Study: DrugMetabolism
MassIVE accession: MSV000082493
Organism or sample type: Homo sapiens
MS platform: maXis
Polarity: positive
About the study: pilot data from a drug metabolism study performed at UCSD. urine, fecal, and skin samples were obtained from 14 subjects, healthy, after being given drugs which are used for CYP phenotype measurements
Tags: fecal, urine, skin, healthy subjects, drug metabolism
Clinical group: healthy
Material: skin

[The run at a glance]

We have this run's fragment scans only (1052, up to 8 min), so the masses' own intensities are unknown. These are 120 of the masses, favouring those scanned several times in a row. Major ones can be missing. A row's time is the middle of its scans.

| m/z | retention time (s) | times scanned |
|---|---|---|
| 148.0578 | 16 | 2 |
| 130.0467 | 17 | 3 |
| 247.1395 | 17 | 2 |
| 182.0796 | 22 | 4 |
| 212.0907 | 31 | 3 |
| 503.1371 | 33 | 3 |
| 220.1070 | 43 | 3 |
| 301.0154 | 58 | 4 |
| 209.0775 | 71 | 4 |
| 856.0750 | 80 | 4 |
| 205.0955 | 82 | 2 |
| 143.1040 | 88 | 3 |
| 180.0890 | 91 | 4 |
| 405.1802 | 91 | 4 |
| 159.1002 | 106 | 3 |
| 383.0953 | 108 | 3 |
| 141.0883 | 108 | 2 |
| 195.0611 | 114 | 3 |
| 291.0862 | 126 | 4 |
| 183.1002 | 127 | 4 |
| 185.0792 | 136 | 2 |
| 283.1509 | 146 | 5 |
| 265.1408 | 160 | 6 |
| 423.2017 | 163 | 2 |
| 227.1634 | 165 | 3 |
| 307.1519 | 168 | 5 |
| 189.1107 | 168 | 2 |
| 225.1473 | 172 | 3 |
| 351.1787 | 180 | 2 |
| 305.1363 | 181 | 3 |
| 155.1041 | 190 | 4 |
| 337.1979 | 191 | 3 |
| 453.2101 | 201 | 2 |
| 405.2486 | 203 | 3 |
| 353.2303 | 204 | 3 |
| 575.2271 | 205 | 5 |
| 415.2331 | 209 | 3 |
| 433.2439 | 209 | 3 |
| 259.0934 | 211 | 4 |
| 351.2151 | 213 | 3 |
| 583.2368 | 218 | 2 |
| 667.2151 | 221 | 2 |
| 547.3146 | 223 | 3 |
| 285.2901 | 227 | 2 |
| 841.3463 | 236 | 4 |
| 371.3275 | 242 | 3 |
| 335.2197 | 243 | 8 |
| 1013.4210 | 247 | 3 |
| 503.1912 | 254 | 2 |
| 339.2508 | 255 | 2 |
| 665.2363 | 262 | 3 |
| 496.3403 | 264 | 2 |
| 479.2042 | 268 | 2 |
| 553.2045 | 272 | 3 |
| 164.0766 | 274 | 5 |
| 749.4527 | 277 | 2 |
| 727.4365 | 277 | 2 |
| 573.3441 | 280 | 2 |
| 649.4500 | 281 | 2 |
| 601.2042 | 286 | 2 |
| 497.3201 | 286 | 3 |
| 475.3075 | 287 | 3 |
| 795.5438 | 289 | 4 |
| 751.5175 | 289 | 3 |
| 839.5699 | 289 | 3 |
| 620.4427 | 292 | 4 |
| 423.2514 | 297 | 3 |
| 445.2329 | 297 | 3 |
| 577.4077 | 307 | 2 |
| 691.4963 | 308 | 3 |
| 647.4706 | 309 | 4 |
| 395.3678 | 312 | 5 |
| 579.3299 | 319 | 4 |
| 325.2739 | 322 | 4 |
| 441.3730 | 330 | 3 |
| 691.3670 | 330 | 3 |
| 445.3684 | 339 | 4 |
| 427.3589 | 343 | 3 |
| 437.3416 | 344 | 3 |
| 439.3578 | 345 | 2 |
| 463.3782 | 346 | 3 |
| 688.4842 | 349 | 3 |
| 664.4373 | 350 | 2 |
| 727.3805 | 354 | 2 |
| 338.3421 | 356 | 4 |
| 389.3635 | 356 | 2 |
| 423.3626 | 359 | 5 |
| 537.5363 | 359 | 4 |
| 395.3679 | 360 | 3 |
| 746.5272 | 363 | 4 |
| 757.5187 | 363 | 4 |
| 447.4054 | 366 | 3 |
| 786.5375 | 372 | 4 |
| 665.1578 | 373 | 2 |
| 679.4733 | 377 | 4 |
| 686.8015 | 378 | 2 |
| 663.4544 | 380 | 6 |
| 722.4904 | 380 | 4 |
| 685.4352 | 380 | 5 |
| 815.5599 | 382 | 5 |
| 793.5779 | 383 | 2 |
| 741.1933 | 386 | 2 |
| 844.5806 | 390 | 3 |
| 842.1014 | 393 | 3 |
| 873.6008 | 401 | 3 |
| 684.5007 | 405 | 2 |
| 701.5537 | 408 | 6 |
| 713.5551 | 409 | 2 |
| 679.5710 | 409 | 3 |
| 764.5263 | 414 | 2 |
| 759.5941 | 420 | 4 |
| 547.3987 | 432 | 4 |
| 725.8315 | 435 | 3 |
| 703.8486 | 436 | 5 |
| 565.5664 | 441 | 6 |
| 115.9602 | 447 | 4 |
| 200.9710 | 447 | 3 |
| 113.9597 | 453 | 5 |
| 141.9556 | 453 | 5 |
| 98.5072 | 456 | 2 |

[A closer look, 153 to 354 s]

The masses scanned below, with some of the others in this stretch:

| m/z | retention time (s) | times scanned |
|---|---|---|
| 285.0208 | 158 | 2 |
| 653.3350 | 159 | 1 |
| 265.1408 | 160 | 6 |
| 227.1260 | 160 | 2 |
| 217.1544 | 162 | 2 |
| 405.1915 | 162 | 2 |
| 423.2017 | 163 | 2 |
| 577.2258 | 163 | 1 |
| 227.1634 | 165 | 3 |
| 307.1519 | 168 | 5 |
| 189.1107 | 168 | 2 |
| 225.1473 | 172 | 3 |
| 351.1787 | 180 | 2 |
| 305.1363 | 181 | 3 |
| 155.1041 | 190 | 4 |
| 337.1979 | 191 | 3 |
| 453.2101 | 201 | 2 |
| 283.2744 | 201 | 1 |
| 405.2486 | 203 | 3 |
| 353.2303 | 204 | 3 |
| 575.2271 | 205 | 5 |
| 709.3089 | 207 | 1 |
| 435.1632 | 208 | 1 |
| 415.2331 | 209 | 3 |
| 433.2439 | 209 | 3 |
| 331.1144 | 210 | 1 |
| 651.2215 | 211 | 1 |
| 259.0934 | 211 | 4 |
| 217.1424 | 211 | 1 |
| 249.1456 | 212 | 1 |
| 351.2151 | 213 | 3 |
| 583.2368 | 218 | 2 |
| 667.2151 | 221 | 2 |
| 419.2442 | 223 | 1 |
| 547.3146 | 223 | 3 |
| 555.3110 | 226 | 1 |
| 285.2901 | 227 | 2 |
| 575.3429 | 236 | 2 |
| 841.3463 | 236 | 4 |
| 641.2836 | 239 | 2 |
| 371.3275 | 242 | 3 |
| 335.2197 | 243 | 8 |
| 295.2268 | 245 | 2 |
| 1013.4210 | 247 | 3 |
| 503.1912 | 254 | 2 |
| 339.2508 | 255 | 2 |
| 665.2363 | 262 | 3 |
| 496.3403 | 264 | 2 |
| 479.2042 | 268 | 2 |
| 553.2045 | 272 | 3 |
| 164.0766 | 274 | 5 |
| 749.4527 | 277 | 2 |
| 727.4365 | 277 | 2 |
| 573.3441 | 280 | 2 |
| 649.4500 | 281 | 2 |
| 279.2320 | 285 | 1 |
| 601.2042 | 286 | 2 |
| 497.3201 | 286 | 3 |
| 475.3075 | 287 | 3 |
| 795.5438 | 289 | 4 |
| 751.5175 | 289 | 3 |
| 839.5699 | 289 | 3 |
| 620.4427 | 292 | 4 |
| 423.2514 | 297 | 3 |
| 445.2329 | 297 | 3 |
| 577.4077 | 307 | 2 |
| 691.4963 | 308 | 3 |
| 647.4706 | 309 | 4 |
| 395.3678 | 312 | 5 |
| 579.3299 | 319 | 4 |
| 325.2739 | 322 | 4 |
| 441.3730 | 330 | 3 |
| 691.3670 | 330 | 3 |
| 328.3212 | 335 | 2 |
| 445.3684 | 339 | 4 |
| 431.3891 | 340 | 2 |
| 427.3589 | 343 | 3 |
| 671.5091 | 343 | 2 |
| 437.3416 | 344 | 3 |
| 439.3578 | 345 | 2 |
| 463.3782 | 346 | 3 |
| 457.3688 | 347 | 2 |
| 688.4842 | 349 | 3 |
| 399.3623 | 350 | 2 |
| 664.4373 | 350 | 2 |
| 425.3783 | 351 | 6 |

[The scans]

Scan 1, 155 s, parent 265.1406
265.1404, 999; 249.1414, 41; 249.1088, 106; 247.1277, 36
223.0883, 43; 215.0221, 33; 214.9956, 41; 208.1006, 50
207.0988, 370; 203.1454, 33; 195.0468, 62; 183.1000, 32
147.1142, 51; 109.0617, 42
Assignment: Composition C15H21O4+; not identified further. A better scan would help confirm this.
Peak formulas, by exact mass: m/z 265.1404 C15H21O4+ precursor; m/z 249.1088 C14H17O4+ loss of CH4; m/z 207.0988 C12H15O3+ loss of C3H6O; m/z 183.1000 C10H15O3+ loss of C5H6O
Possible structures for C15H20O4 [M+H]+ (probability): Michelenolide, C=C1C(=O)OC2C1CCC1(C)OC1CCC1(C)OC21, p=15%; 11,13-Dehydroeriolin, C=C1C(=O)OC2CC3(C)OC3CCC3(C)OC3CC12, p=5%; not listed, p=80%

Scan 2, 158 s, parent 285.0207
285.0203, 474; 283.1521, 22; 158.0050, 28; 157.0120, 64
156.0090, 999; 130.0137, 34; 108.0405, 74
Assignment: Likely Sulfachloropyridazine, Nc1ccc(S(=O)(=O)Nc2ccc(Cl)nn2)cc1 (C10H9ClN4O2S, [M+H]+). Likely class: Benzene and substituted derivatives.
Possible structures for C10H9ClN4O2S [M+H]+ (probability): Sulfachloropyridazine, Nc1ccc(S(=O)(=O)Nc2ccc(Cl)nn2)cc1, p=89%; Sulfaclozine, Nc1ccc(S(=O)(=O)Nc2cncc(Cl)n2)cc1, p=4%; not listed, p=7%

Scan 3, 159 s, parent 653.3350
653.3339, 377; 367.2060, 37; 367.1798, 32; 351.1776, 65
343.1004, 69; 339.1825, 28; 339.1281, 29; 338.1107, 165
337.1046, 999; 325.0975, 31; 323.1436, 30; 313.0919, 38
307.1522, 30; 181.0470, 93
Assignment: Tentative composition C28H54NaO15+. This ion alone may not settle the call.

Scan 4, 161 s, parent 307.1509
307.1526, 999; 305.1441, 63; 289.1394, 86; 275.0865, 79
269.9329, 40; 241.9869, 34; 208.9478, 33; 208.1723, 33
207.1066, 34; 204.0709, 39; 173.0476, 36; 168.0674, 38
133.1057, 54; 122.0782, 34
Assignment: Tentative composition C17H23O5+. A better scan would help confirm this.

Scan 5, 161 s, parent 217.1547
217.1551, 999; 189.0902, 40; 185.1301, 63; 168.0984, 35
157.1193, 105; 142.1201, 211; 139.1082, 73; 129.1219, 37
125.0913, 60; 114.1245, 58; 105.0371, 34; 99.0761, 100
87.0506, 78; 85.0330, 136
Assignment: C10H21N2O3+; most likely C10H20N2O3 as [M+H]+. No structure assigned.

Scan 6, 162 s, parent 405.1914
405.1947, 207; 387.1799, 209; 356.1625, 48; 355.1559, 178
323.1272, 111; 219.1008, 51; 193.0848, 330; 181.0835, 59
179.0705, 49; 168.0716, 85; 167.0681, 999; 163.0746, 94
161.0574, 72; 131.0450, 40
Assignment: C22H29O7+; most likely C22H28O7 as [M+H]+. No structure assigned.
Peak formulas, by exact mass: m/z 387.1799 C22H27O6+ loss of H2O; m/z 355.1559 C21H23O5+; m/z 323.1272 C20H19O4+; m/z 219.1008 C13H15O3+ loss of C9H14O4; m/z 193.0848 C11H13O3+; m/z 181.0835 C10H13O3+; m/z 179.0705 C10H11O3+; m/z 167.0681 C9H11O3+; m/z 163.0746 C10H11O2+; m/z 161.0574 C10H9O2+
Possible structures (probability): 5,5'-Dimethoxysecoisolariciresinol, COc1cc(CC(CO)C(CO)Cc2cc(OC)c(O)c(OC)c2)cc(OC)c1O as [M+H-H2O]+, p=8%; COc1cc(CC2COCC2Cc2cc(OC)c(O)c(OC)c2)cc(OC)c1O as [M+H]+ (in silico), p=7%; COc1cc(CCC(=O)CC(O)CCc2cc(OC)c(O)c(OC)c2)ccc1O as [M+H]+, p=4%; COc1cc(CCC2CC(O)CC(c3cc(OC)c(O)c(OC)c3)O2)ccc1O as [M+H]+, p=4%; not listed, p=77%

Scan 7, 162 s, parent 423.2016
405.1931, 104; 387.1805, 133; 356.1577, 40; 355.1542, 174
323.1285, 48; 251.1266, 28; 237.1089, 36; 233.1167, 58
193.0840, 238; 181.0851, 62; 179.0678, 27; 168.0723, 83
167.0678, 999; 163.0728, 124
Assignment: [M+H]+ of C22H30O8; best candidate, uncertain: 5,5'-Dimethoxysecoisolariciresinol, COc1cc(CC(CO)C(CO)Cc2cc(OC)c(O)c(OC)c2)cc(OC)c1O. Likely class: Dibenzylbutane lignans.
Peak formulas, by exact mass: m/z 405.1931 C22H29O7+ loss of H2O; m/z 387.1805 C22H27O6+ loss of 2 H2O; m/z 355.1542 C21H23O5+; m/z 323.1285 C20H19O4+; m/z 233.1167 C14H17O3+ loss of C8H14O5; m/z 193.0840 C11H13O3+; m/z 181.0851 C10H13O3+; m/z 167.0678 C9H11O3+
Possible structures for C22H30O8 [M+H]+ (probability): 5,5'-Dimethoxysecoisolariciresinol, COc1cc(CC(CO)C(CO)Cc2cc(OC)c(O)c(OC)c2)cc(OC)c1O, p=58%; not listed, p=42%

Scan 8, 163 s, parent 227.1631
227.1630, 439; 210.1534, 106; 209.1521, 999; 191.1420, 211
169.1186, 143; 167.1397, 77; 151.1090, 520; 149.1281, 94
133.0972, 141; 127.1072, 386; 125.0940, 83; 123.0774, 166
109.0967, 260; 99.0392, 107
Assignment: Tentative composition C13H23O3+. A better scan would help confirm this.

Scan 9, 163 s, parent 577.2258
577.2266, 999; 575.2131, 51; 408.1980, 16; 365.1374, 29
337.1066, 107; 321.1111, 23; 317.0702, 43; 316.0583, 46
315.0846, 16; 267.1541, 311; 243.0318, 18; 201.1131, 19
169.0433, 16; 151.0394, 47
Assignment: C27H38NaO12+; most likely C27H38O12 as [M+Na]+. No structure assigned. This ion alone may not settle the call.
Peak formulas, by exact mass: m/z 577.2266 C27H38NaO12+ precursor; m/z 317.0702 C9H17O12+; m/z 267.1541 C13H24NaO4+; m/z 243.0318 C6H11O10+; m/z 201.1131 C10H17O4+; m/z 151.0394 C8H7O3+

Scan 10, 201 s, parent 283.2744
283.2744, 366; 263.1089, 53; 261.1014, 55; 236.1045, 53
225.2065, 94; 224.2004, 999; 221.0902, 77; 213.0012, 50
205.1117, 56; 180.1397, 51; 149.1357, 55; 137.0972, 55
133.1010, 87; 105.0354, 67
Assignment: Mass differences fit C3H9N to 224.2004. Ranked ion formulas (unconfirmed): C17H35N2O+ 0.24. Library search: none.

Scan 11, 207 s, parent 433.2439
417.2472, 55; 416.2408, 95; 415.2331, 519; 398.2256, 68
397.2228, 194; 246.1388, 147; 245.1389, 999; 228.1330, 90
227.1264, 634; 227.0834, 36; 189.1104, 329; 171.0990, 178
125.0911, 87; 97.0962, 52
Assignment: Tentative composition C21H37O9+.
Peak formulas, by exact mass: m/z 415.2331 C21H35O8+ loss of H2O; m/z 397.2228 C21H33O7+ loss of 2 H2O; m/z 245.1389 C12H21O5+ loss of C9H16O4; m/z 227.1264 C12H19O4+; m/z 189.1104 C9H17O4+; m/z 171.0990 C9H15O3+

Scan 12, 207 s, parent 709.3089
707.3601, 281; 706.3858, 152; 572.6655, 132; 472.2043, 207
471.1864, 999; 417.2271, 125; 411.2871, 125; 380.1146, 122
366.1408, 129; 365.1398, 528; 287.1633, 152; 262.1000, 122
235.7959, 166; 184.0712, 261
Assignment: Formula: undetermined. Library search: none.

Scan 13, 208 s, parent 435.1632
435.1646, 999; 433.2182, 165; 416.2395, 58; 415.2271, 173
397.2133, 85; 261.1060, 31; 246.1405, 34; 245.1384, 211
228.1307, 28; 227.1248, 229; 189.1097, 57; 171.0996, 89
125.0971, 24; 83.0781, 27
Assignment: Tentative composition C20H28NaO9+. A better scan would help confirm this.
Peak formulas, by exact mass: m/z 435.1646 C20H28NaO9+ precursor; m/z 261.1060 C13H18NaO4+ loss of C7H10O5; m/z 245.1384 C12H21O5+ loss of C8H7NaO4; m/z 189.1097 C9H17O4+; m/z 125.0971 C8H13O+

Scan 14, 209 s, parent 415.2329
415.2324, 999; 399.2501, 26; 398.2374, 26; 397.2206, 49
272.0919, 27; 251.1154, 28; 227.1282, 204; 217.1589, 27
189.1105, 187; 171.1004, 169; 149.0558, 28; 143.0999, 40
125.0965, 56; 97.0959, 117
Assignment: Tentative composition C21H35O8+.
Peak formulas, by exact mass: m/z 415.2324 C21H35O8+ precursor; m/z 397.2206 C21H33O7+ loss of H2O; m/z 227.1282 C12H19O4+ loss of C9H16O4; m/z 217.1589 C15H21O+ loss of C6H14O7; m/z 189.1105 C9H17O4+; m/z 171.1004 C9H15O3+; m/z 125.0965 C8H13O+

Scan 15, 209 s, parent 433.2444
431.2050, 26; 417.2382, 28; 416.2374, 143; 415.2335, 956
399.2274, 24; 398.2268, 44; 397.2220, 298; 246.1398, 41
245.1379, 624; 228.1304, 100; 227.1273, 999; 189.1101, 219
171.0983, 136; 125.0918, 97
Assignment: Tentative composition C21H37O9+.
Peak formulas, by exact mass: m/z 415.2335 C21H35O8+ loss of H2O; m/z 397.2220 C21H33O7+ loss of 2 H2O; m/z 245.1379 C12H21O5+ loss of C9H16O4; m/z 227.1273 C12H19O4+; m/z 189.1101 C9H17O4+

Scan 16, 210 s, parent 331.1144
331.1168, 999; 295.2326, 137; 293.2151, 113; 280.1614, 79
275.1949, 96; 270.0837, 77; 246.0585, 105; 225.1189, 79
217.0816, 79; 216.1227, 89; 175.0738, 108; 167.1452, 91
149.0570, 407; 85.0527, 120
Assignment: Tentative composition C18H19O6+. A better scan would help confirm this.

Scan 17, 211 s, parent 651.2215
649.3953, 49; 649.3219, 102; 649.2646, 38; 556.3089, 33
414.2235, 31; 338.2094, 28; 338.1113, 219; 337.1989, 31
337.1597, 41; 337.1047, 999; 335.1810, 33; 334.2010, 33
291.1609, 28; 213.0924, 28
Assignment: Tentative composition C36H36NaO10+. A better scan would help confirm this.

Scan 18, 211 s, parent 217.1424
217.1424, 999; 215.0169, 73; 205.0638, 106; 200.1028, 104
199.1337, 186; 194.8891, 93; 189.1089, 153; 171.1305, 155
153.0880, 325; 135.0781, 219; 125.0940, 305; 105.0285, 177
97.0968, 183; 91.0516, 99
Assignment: Tentative composition C11H21O4+.

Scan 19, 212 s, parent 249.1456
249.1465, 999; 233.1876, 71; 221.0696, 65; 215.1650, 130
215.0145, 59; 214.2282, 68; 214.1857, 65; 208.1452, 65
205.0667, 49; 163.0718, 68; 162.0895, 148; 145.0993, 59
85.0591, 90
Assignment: Tentative composition C13H22NaO3+. This ion alone may not settle the call.

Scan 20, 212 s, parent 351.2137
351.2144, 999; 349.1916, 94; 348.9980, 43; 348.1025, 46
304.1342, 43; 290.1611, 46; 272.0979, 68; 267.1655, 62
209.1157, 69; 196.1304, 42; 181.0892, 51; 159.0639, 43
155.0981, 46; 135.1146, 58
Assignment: Tentative composition C20H31O5+. A better scan would help confirm this.

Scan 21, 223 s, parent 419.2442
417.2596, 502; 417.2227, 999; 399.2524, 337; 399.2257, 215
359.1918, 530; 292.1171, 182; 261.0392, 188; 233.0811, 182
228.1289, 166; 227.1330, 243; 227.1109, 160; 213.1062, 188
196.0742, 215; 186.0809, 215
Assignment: Formula: undetermined. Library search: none.

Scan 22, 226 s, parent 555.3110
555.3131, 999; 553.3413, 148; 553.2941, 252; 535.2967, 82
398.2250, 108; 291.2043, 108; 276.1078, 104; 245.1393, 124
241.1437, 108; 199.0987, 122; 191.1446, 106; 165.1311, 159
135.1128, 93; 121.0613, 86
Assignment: Tentative composition C27H48NaO10+. This ion alone may not settle the call.

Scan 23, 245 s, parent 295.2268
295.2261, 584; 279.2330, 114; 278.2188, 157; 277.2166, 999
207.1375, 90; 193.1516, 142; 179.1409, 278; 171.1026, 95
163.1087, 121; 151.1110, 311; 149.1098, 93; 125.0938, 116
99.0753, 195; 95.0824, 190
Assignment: Composition C18H31O3+; not identified further.
Peak formulas, by exact mass: m/z 295.2261 C18H31O3+ precursor; m/z 277.2166 C18H29O2+ loss of H2O; m/z 207.1375 C13H19O2+ loss of C5H12O; m/z 179.1409 C12H19O+ loss of C6H12O2; m/z 171.1026 C9H15O3+ loss of C9H16; m/z 151.1110 C10H15O+ loss of C8H16O2

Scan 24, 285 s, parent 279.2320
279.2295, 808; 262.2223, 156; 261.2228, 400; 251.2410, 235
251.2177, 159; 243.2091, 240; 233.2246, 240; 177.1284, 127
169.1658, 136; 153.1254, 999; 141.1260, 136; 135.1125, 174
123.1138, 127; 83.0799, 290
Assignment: Composition C18H31O2+; not identified further.
Peak formulas, by exact mass: m/z 279.2295 C18H31O2+ precursor; m/z 261.2228 C18H29O+ loss of H2O; m/z 243.2091 C18H27+ loss of 2 H2O; m/z 233.2246 C17H29+ loss of CH2O2; m/z 177.1284 C12H17O+ loss of C6H14O; m/z 153.1254 C10H17O+ loss of C8H14O; m/z 141.1260 C9H17O+ loss of C9H14O

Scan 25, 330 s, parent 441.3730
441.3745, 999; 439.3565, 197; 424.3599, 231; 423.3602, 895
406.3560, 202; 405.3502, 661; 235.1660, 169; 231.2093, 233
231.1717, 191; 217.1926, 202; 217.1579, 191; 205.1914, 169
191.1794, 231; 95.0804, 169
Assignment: Composition C30H49O2+; not identified further.
Peak formulas, by exact mass: m/z 441.3745 C30H49O2+ precursor; m/z 423.3602 C30H47O+ loss of H2O; m/z 405.3502 C30H45+ loss of 2 H2O; m/z 235.1660 C15H23O2+; m/z 231.2093 C17H27+; m/z 231.1717 C16H23O+; m/z 217.1926 C16H25+; m/z 217.1579 C15H21O+; m/z 191.1794 C14H23+

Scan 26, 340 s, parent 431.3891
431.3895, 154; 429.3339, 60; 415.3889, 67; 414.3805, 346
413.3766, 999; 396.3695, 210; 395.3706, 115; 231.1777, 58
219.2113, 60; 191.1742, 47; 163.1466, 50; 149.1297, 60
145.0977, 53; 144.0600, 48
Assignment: Composition C29H51O2+; not identified further.
Peak formulas, by exact mass: m/z 431.3895 C29H51O2+ precursor; m/z 413.3766 C29H49O+ loss of H2O; m/z 219.2113 C16H27+; m/z 163.1466 C12H19+

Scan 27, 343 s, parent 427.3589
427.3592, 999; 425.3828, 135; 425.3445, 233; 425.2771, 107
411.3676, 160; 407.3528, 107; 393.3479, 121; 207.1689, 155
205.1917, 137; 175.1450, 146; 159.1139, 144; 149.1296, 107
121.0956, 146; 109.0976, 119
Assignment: Composition C29H47O2+; not identified further. A better scan would help confirm this.

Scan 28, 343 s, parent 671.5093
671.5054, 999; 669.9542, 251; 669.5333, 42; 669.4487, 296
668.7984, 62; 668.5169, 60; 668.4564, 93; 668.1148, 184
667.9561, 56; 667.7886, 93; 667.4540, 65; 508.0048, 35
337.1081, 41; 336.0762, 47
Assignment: Likely inorganic or metal-containing ion. A better scan would help confirm this.

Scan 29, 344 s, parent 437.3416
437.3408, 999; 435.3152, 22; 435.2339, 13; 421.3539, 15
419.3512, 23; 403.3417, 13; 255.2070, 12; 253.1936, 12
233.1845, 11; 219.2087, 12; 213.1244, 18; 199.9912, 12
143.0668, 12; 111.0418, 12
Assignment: Tentative composition C30H45O2+. A better scan would help confirm this.

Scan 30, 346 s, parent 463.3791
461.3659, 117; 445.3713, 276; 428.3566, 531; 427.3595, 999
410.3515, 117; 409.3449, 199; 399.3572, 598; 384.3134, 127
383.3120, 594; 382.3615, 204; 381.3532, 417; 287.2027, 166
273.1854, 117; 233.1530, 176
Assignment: C29H51O4+; most likely C29H50O4 as [M+H]+. No structure assigned. Likely class: Steroids and steroid derivatives.
Peak formulas, by exact mass: m/z 427.3595 C29H47O2+ loss of 2 H2O; m/z 409.3449 C29H45O+ loss of 3 H2O; m/z 399.3572 C28H47O+ loss of CH2O2 + H2O; m/z 383.3120 C23H43O4+ loss of C6H8; m/z 381.3532 C28H45+; m/z 233.1530 C15H21O2+

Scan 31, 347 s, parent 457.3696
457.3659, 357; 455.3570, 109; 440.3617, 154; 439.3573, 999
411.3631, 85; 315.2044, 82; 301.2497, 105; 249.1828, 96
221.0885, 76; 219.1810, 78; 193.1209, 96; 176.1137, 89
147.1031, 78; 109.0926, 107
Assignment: Tentative composition C30H49O3+.
Peak formulas, by exact mass: m/z 457.3659 C30H49O3+ precursor; m/z 439.3573 C30H47O2+ loss of H2O; m/z 411.3631 C29H47O+ loss of CH2O2; m/z 301.2497 C21H33O+ loss of C9H16O2; m/z 249.1828 C16H25O2+; m/z 193.1209 C12H17O2+

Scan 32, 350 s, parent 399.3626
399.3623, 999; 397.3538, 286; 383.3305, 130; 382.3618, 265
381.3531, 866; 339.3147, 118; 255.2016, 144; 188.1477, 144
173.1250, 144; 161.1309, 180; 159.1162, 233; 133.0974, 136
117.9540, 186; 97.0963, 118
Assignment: Tentative composition C28H47O+.

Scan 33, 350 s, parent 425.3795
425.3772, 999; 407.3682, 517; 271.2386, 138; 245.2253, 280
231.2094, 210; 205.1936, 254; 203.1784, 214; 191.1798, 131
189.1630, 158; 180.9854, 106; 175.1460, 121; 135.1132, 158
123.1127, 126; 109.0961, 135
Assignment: C30H49O+; most likely C30H48O as [M+H]+. No structure assigned.
Peak formulas, by exact mass: m/z 425.3772 C30H49O+ precursor; m/z 407.3682 C30H47+ loss of H2O; m/z 271.2386 C20H31+ loss of C10H18O; m/z 245.2253 C18H29+ loss of C12H20O; m/z 231.2094 C17H27+ loss of C13H22O; m/z 205.1936 C15H25+; m/z 203.1784 C15H23+; m/z 191.1798 C14H23+; m/z 189.1630 C14H21+; m/z 175.1460 C13H19+

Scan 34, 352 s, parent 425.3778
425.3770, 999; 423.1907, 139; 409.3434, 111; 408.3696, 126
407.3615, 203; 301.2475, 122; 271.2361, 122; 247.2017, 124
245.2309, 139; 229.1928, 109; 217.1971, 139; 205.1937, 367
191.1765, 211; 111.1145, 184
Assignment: Tentative composition C30H49O+.

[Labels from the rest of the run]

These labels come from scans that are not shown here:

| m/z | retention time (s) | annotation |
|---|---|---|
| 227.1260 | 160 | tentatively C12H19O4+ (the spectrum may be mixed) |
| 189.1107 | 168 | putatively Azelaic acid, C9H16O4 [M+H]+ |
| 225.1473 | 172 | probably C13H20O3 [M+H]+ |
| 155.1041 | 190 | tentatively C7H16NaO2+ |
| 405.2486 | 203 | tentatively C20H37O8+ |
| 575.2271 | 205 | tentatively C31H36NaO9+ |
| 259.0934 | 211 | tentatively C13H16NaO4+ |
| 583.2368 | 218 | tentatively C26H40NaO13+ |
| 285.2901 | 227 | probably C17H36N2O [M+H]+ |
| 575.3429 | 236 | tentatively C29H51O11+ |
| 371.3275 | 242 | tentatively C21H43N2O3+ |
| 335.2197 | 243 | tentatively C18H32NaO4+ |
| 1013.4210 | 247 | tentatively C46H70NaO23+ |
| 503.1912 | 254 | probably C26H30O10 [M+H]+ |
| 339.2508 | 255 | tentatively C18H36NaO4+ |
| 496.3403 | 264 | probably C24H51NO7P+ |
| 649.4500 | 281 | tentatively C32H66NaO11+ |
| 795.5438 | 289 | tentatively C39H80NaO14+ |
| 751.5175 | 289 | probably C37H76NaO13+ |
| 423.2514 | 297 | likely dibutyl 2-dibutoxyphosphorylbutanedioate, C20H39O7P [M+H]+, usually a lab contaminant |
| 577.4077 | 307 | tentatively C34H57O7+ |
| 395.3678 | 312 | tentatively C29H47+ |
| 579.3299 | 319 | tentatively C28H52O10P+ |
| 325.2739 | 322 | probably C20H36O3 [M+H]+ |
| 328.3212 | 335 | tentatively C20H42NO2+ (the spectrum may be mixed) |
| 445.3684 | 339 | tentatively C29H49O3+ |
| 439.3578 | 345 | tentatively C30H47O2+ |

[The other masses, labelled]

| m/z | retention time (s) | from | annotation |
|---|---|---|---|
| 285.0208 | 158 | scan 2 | likely Sulfachloropyridazine, C10H9ClN4O2S [M+H]+, often an added standard |
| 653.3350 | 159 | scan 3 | tentatively C28H54NaO15+ |
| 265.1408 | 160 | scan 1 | probably C15H21O4+ |
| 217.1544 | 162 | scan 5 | probably C10H20N2O3 [M+H]+ |
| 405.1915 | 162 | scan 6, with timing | probably [M+H-H2O]+ of the molecule that gives 423.2017 (tentatively 5,5'-Dimethoxysecoisolariciresinol) |
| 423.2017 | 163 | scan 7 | tentatively 5,5'-Dimethoxysecoisolariciresinol, C22H30O8 [M+H]+ |
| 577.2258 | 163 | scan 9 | probably C27H38O12 [M+Na]+ |
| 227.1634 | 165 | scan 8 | tentatively C13H23O3+ |
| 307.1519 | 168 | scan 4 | tentatively C17H23O5+ |
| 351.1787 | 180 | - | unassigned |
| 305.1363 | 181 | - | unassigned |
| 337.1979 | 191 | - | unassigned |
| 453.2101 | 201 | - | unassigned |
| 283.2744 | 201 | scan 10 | unassigned |
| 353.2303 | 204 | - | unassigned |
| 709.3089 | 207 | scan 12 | unassigned |
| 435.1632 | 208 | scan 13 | tentatively C20H28NaO9+ |
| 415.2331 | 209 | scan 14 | tentatively C21H35O8+ |
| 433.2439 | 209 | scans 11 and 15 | tentatively C21H37O9+ |
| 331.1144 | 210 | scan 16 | tentatively C18H19O6+ |
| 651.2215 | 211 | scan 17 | tentatively C36H36NaO10+ |
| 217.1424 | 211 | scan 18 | tentatively C11H21O4+ |
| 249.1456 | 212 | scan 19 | tentatively C13H22NaO3+ |
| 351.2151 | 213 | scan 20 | tentatively C20H31O5+ |
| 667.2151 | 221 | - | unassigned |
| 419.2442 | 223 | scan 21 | unassigned |
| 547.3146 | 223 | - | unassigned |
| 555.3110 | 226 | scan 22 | tentatively C27H48NaO10+ |
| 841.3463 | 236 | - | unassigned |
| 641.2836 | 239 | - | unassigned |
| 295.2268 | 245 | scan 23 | C18H31O3+ |
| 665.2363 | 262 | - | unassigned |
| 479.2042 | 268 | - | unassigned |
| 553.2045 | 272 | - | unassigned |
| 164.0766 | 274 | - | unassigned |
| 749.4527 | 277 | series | probably an ethoxylated polymer, in a series with steps of C2H4O |
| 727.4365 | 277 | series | probably an ethoxylated polymer, in a series with steps of C2H4O |
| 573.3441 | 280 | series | probably an ethoxylated polymer, in a series with steps of C2H4O |
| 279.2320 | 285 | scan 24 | C18H31O2+ |
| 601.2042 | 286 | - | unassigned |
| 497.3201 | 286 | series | probably an ethoxylated polymer, in a series with steps of C2H4O |
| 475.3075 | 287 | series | probably an ethoxylated polymer, in a series with steps of C2H4O |
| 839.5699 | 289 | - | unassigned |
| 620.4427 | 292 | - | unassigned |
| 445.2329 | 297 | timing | probably [M+Na]+ of the molecule that gives 423.2514 (likely dibutyl 2-dibutoxyphosphorylbutanedioate), usually a lab contaminant |
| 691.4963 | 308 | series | probably an ethoxylated polymer, in a series with steps of C2H4O |
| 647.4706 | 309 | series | probably an ethoxylated polymer, in a series with steps of C2H4O |
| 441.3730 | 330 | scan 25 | C30H49O2+ |
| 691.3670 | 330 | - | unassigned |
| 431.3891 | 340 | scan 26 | C29H51O2+ |
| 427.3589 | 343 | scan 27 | probably C29H47O2+ |
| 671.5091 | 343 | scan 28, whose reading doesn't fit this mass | unassigned |
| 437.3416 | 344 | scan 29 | tentatively C30H45O2+ |
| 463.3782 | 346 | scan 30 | probably C29H50O4 [M+H]+ |
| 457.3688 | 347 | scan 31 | tentatively C30H49O3+ |
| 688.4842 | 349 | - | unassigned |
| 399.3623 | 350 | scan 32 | tentatively C28H47O+ |
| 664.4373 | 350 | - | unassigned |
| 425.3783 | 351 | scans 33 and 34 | probably C30H48O [M+H]+ |

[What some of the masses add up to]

- At 163 s, 2 masses probably come from one molecule, tentatively 5,5'-Dimethoxysecoisolariciresinol (C22H30O8): 423.2017 [M+H]+ and 405.1915 [M+H-H2O]+.
- At 297 s, 2 masses probably come from one molecule, likely dibutyl 2-dibutoxyphosphorylbutanedioate (C20H39O7P), usually a lab contaminant: 423.2514 [M+H]+ and 445.2329 [M+Na]+.